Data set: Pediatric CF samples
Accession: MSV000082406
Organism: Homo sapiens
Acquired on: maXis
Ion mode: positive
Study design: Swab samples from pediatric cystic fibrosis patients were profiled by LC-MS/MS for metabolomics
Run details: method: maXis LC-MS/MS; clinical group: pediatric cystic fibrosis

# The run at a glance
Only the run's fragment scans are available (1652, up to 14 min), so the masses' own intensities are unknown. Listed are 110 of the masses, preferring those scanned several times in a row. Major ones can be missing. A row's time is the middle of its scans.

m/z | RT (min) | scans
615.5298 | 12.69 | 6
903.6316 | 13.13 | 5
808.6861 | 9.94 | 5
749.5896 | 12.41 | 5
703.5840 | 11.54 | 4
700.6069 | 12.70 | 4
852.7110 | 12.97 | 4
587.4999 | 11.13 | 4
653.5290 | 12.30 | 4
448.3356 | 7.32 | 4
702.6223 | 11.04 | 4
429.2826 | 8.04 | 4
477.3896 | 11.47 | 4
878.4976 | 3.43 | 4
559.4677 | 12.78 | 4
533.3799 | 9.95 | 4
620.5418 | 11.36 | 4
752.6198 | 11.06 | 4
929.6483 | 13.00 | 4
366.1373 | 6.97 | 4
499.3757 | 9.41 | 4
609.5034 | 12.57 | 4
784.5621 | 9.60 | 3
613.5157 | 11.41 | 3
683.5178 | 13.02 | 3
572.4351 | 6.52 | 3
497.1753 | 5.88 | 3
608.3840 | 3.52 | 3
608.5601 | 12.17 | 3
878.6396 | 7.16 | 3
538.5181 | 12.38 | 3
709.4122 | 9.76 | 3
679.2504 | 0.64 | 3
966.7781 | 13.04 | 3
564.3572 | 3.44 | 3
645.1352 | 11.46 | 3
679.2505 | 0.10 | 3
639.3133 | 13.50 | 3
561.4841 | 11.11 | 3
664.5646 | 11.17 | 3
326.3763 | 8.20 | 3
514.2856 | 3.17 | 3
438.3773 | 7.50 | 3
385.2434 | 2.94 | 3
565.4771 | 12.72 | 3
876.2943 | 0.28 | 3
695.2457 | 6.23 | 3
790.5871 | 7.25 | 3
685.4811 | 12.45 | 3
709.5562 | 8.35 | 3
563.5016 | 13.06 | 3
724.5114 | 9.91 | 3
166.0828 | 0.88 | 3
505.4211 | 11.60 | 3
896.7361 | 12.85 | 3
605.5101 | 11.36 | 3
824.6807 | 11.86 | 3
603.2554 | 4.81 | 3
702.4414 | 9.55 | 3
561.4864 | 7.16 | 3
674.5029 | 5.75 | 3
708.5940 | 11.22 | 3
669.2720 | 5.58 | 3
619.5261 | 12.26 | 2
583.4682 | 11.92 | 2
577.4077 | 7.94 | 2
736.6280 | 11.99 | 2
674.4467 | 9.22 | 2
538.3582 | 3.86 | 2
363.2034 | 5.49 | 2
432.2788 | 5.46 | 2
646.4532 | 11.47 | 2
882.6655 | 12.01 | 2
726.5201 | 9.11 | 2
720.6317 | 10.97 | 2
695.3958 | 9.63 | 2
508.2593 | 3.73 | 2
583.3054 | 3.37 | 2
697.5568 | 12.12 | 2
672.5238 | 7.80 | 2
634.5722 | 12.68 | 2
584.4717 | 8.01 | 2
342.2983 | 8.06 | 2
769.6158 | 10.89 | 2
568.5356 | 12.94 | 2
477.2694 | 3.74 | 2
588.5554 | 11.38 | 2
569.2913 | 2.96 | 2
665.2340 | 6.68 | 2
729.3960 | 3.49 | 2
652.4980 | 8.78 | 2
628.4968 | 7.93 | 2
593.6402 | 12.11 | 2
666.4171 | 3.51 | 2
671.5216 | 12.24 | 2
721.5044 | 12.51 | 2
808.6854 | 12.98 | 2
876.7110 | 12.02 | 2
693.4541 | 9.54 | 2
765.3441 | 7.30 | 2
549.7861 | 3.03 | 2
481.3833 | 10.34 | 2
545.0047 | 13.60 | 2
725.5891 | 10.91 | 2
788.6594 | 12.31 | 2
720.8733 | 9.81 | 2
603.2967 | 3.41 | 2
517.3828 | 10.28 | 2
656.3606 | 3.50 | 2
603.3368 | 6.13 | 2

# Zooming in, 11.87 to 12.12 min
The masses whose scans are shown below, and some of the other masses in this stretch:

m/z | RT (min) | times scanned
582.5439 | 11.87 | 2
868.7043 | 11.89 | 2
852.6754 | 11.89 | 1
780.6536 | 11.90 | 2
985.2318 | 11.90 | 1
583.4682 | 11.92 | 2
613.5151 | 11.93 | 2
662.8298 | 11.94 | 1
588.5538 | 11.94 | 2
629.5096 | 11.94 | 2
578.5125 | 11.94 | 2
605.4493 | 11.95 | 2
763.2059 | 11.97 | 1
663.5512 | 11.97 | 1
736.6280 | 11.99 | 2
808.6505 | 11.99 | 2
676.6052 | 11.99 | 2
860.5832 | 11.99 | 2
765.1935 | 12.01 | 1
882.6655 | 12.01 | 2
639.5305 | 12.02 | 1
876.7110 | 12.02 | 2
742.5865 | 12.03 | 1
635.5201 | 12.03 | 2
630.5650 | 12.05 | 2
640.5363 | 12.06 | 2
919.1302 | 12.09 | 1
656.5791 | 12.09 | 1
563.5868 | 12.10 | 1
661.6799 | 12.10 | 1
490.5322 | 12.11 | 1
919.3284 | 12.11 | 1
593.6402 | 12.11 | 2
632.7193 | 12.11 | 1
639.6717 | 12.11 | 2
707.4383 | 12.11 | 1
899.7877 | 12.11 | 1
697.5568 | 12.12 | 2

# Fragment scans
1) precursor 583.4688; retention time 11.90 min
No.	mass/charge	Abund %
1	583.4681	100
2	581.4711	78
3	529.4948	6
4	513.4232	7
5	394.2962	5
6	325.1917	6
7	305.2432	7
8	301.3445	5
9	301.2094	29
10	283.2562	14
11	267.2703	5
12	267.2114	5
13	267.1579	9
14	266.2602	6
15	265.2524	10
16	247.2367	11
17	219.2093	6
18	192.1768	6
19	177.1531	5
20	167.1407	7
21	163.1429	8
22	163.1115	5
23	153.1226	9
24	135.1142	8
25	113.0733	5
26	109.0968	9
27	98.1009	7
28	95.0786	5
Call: Ion formula probably C36H64NaO4+. Another ion of the same compound would help confirm this.

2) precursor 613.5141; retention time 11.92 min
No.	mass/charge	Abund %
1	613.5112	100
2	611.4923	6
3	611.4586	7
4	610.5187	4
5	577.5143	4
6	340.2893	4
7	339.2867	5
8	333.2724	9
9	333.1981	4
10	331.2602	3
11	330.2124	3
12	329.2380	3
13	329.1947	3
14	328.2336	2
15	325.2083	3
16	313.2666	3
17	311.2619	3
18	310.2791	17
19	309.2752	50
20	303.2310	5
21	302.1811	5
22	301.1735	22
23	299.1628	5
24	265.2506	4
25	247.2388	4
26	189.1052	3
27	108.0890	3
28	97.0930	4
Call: Likely formula C38H70O4 ([M+Na]+, ion C38H70NaO4+).

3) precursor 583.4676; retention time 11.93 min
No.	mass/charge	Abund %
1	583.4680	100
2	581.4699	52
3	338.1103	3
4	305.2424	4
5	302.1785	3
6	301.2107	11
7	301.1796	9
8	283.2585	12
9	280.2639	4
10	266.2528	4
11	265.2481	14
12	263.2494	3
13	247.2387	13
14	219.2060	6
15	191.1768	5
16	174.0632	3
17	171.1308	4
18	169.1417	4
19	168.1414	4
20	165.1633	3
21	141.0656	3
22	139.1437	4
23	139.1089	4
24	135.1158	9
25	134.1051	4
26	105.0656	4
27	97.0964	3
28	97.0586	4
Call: Ion formula probably C38H63O4+. A better scan would help confirm this.

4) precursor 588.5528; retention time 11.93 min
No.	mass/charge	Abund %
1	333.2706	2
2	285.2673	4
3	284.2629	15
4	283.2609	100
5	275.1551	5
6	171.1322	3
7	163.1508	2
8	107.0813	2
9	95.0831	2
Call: Likely formula C35H70O5 ([M+NH4]+, ion C35H74NO5+).
Ranked candidates for C35H70O5 [M+NH4]+:
  2-[2-(2-tridecoxyethoxy)ethoxy]ethyl hexadecanoate, CCCCCCCCCCCCCCCC(=O)OCCOCCOCCOCCCCCCCCCCCCC (0.52)
  not listed (0.48)
Peak assignments:
  283.2609 = C18H35O2+

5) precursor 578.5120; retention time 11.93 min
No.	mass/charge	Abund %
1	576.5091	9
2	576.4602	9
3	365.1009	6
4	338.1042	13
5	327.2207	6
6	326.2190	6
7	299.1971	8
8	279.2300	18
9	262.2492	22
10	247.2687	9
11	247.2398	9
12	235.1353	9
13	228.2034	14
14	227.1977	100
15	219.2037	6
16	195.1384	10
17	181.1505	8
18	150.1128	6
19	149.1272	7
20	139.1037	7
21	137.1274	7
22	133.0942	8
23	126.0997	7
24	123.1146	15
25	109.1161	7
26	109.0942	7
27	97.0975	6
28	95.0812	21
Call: Ion formula probably C36H68NO4+. A better scan would help confirm this. Some main peaks are unassigned, so the spectrum may be mixed.

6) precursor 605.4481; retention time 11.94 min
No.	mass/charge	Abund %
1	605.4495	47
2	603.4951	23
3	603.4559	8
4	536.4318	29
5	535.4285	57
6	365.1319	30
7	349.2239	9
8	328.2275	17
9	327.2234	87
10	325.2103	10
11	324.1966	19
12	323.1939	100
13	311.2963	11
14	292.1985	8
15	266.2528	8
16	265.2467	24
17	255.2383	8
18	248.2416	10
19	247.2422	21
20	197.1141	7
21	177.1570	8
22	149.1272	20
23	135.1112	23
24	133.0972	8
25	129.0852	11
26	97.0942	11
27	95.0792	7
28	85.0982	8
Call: By mass alone: 149.1272 C6H17N2O2+. Formula: undetermined. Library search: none.

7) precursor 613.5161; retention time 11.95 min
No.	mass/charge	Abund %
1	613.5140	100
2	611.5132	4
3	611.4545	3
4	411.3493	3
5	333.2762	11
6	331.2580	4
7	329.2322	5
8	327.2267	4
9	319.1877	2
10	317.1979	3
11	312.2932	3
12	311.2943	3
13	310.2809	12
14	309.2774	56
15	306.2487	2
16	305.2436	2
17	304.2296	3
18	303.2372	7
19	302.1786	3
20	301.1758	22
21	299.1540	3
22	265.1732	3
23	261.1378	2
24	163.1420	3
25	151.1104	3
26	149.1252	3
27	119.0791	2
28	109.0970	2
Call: Likely formula C38H70O4 ([M+Na]+, ion C38H70NaO4+). Likely class: Fatty Acyls.
Ranked candidates for C38H70O4 [M+Na]+:
  Polyoxyethylene dioleate, CCCCCCCCC=CCCCCCCCC(=O)OCCOC(=O)CCCCCCCC=CCCCCCCCC (0.49)
  Coixenolide, CCCCCCC=CCCCCCCCCCC(=O)OC(C)C(C)OC(=O)CCCCCCCC=CCCCCCC (0.11)
  20-[(9Z,12Z)-octadeca-9,12-dienoyl]oxyicosanoic acid, CCCCCC=CCC=CCCCCCCCC(=O)OCCCCCCCCCCCCCCCCCCCC(=O)O (0.07)
  not listed (0.33)
Peak assignments:
  151.1104 = C10H15O+
  301.1758 = C17H26NaO3+
  305.2436 = C18H34NaO2+
  309.2774 = C20H37O2+
  311.2943 = C20H39O2+
  319.1877 = C17H28NaO4+
  613.5140 = C38H70NaO4+ (precursor)

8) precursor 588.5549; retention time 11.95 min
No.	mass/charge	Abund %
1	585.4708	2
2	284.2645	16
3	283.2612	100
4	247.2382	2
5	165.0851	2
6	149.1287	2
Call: Likely formula C35H70O5 ([M+NH4]+, ion C35H74NO5+). A better scan would help confirm this.
Ranked candidates for C35H70O5 [M+NH4]+:
  2-[2-(2-tridecoxyethoxy)ethoxy]ethyl hexadecanoate, CCCCCCCCCCCCCCCC(=O)OCCOCCOCCOCCCCCCCCCCCCC (0.42)
  not listed (0.58)
Peak assignments:
  283.2612 = C18H35O2+

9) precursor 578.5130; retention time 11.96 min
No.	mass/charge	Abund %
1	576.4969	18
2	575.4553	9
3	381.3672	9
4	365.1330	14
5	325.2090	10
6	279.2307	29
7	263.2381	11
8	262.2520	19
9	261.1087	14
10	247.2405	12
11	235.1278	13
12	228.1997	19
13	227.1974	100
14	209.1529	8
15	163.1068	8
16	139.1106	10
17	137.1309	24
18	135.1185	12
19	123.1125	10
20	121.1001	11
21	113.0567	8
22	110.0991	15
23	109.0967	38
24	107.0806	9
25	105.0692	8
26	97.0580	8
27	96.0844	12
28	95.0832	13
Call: Ion formula probably C36H68NO4+. Some main peaks are unassigned, so the spectrum may be mixed.

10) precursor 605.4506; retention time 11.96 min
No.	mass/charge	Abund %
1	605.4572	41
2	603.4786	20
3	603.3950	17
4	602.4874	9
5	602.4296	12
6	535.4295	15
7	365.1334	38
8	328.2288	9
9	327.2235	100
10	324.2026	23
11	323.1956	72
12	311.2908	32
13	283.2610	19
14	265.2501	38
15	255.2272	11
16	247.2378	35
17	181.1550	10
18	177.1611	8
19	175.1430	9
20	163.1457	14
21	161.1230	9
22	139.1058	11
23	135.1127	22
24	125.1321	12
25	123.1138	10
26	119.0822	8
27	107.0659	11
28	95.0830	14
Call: Ion formula probably C38H62NaO4+. Another ion of the same compound would help confirm this.

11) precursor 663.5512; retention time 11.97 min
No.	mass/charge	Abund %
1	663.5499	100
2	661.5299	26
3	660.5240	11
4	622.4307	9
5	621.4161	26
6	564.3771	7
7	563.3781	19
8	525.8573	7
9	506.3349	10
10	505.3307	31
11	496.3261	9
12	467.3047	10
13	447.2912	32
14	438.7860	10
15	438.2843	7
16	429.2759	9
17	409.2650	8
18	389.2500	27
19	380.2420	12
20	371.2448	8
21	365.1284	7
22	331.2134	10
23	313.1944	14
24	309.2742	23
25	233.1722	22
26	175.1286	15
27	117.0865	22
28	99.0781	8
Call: Ion formula probably C41H75O6+. A better scan would help confirm this. Some main peaks are unassigned, so the spectrum may be mixed.

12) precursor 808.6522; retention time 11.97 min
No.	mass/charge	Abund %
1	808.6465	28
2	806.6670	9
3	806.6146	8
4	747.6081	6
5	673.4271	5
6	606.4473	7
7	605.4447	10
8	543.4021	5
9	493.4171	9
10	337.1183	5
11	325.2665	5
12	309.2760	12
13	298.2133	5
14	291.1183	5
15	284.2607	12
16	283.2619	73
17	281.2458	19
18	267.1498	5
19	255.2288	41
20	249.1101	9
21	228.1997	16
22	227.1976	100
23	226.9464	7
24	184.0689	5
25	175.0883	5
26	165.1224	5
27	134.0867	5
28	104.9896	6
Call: Composition C44H90NO11+; not identified further. A better scan would help confirm this. Some main peaks are unassigned, so the spectrum may be mixed.

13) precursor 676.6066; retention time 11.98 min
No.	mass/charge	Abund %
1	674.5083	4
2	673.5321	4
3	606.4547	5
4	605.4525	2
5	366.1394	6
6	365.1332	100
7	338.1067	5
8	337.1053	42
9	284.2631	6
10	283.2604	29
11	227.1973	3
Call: Ion formula probably C39H82NO7+.

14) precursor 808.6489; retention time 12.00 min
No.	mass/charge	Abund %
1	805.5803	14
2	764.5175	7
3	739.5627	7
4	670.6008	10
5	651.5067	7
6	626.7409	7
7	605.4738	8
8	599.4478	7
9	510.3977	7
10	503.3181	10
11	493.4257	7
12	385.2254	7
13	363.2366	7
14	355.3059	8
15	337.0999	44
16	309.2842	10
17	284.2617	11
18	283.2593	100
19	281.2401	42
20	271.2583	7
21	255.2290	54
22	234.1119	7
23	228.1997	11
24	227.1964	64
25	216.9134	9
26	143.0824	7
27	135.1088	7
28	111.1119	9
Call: Composition C44H90NO11+; not identified further. A better scan would help confirm this. Some main peaks are unassigned, so the spectrum may be mixed.

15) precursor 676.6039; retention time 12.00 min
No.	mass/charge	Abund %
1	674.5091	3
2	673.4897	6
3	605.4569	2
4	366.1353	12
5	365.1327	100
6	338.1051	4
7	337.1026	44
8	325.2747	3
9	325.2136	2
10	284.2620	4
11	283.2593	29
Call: Ion formula probably C39H82NO7+.

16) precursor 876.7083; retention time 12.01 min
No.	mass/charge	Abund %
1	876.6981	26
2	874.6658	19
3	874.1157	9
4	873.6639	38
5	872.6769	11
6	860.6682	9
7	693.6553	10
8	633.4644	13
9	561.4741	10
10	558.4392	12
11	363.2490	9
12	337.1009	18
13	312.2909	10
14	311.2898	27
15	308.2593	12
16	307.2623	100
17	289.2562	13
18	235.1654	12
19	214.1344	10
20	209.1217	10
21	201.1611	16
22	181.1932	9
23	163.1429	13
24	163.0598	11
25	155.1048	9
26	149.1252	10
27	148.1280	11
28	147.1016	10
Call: By mass alone: 163.1429 C7H19N2O2+, 147.1016 C7H15O3+. Formula: undetermined. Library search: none.

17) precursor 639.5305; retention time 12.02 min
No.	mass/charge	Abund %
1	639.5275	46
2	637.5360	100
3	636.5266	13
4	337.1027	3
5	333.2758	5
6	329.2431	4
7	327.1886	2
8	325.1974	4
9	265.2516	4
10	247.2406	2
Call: Ion formula probably C40H72NaO4+. A better scan would help confirm this. Some main peaks are unassigned, so the spectrum may be mixed.

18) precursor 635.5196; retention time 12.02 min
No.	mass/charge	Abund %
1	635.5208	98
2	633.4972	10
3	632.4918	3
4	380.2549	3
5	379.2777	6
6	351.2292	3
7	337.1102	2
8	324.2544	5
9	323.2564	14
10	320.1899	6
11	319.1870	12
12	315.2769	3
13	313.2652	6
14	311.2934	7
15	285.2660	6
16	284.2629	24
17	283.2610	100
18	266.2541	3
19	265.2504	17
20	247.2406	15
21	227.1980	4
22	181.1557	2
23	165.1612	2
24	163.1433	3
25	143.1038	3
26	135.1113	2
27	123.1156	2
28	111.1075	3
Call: Ion formula probably C37H72NaO6+.
Peak assignments:
  247.2406 = C18H31+
  265.2504 = C16H34NaO+
  283.2610 = C18H35O2+
  311.2934 = C20H39O2+
  635.5208 = C37H72NaO6+ (precursor)

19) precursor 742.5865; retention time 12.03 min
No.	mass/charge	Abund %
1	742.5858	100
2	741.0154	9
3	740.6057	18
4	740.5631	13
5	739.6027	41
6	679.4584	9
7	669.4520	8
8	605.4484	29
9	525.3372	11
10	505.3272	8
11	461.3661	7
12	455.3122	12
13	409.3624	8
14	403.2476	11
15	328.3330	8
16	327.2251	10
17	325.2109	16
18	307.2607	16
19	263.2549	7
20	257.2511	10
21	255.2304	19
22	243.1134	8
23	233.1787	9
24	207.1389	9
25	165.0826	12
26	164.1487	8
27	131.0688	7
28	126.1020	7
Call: By mass alone: 126.1020 C6H12N3+. Formula: undetermined. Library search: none.

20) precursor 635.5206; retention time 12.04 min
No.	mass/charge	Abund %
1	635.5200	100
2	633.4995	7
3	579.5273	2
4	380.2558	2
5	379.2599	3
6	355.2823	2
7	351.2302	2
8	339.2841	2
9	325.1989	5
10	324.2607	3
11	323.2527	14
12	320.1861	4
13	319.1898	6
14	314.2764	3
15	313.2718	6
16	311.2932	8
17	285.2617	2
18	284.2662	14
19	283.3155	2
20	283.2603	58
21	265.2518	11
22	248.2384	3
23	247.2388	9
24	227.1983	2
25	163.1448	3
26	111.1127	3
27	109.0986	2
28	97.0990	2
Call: Composition C37H72NaO6+; not identified further. Another ion of the same compound would help confirm this.

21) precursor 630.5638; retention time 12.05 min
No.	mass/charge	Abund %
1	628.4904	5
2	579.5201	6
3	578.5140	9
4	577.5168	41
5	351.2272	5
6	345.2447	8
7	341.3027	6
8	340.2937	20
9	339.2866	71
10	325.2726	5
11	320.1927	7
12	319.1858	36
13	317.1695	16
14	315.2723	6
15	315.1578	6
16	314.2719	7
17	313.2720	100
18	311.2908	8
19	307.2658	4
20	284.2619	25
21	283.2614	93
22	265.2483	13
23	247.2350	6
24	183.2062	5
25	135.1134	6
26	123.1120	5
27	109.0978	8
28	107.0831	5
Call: Ion formula probably C37H76NO6+.
Peak assignments:
  283.2614 = C18H35O2+
  313.2720 = C19H37O3+
  325.2726 = C20H37O3+
  339.2866 = C21H39O3+
  341.3027 = C21H41O3+
  577.5168 = C37H69O4+ (loss of 2 H2O + NH3)
  578.5140 = C36H68NO4+

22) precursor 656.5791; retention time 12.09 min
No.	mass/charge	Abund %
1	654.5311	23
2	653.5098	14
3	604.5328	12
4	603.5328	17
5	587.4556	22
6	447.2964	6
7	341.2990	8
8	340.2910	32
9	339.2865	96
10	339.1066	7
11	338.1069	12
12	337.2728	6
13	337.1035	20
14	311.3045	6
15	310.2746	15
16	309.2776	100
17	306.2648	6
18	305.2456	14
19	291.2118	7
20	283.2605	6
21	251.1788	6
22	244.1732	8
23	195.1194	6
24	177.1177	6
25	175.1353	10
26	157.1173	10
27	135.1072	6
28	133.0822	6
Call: Ion formula probably C39H78NO6+.

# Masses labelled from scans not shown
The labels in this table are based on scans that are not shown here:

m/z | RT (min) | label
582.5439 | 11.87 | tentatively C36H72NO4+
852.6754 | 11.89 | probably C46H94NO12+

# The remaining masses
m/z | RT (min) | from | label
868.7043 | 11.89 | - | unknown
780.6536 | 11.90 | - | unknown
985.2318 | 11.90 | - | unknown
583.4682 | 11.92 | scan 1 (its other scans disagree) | tentatively C36H64NaO4+
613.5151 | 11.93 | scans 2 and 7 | probably C38H70O4 [M+Na]+
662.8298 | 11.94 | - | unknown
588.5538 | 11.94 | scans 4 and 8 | probably C35H70O5 [M+NH4]+
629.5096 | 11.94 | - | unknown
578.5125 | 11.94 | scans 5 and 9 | tentatively C36H68NO4+ (the spectrum may be mixed)
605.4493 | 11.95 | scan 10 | tentatively C38H62NaO4+
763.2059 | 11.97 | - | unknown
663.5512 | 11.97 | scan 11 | tentatively C41H75O6+ (the spectrum may be mixed)
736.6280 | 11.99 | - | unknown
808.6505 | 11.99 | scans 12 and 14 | probably C44H90NO11+ (the spectrum may be mixed)
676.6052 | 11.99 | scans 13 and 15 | tentatively C39H82NO7+
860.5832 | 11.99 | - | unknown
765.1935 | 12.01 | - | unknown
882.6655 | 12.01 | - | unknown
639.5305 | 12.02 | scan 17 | tentatively C40H72NaO4+ (the spectrum may be mixed)
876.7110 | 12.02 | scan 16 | unknown
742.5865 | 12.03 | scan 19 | unknown
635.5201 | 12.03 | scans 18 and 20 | tentatively C37H72NaO6+
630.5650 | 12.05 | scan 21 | tentatively C37H76NO6+
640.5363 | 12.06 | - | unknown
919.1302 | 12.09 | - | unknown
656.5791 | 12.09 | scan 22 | tentatively C39H78NO6+
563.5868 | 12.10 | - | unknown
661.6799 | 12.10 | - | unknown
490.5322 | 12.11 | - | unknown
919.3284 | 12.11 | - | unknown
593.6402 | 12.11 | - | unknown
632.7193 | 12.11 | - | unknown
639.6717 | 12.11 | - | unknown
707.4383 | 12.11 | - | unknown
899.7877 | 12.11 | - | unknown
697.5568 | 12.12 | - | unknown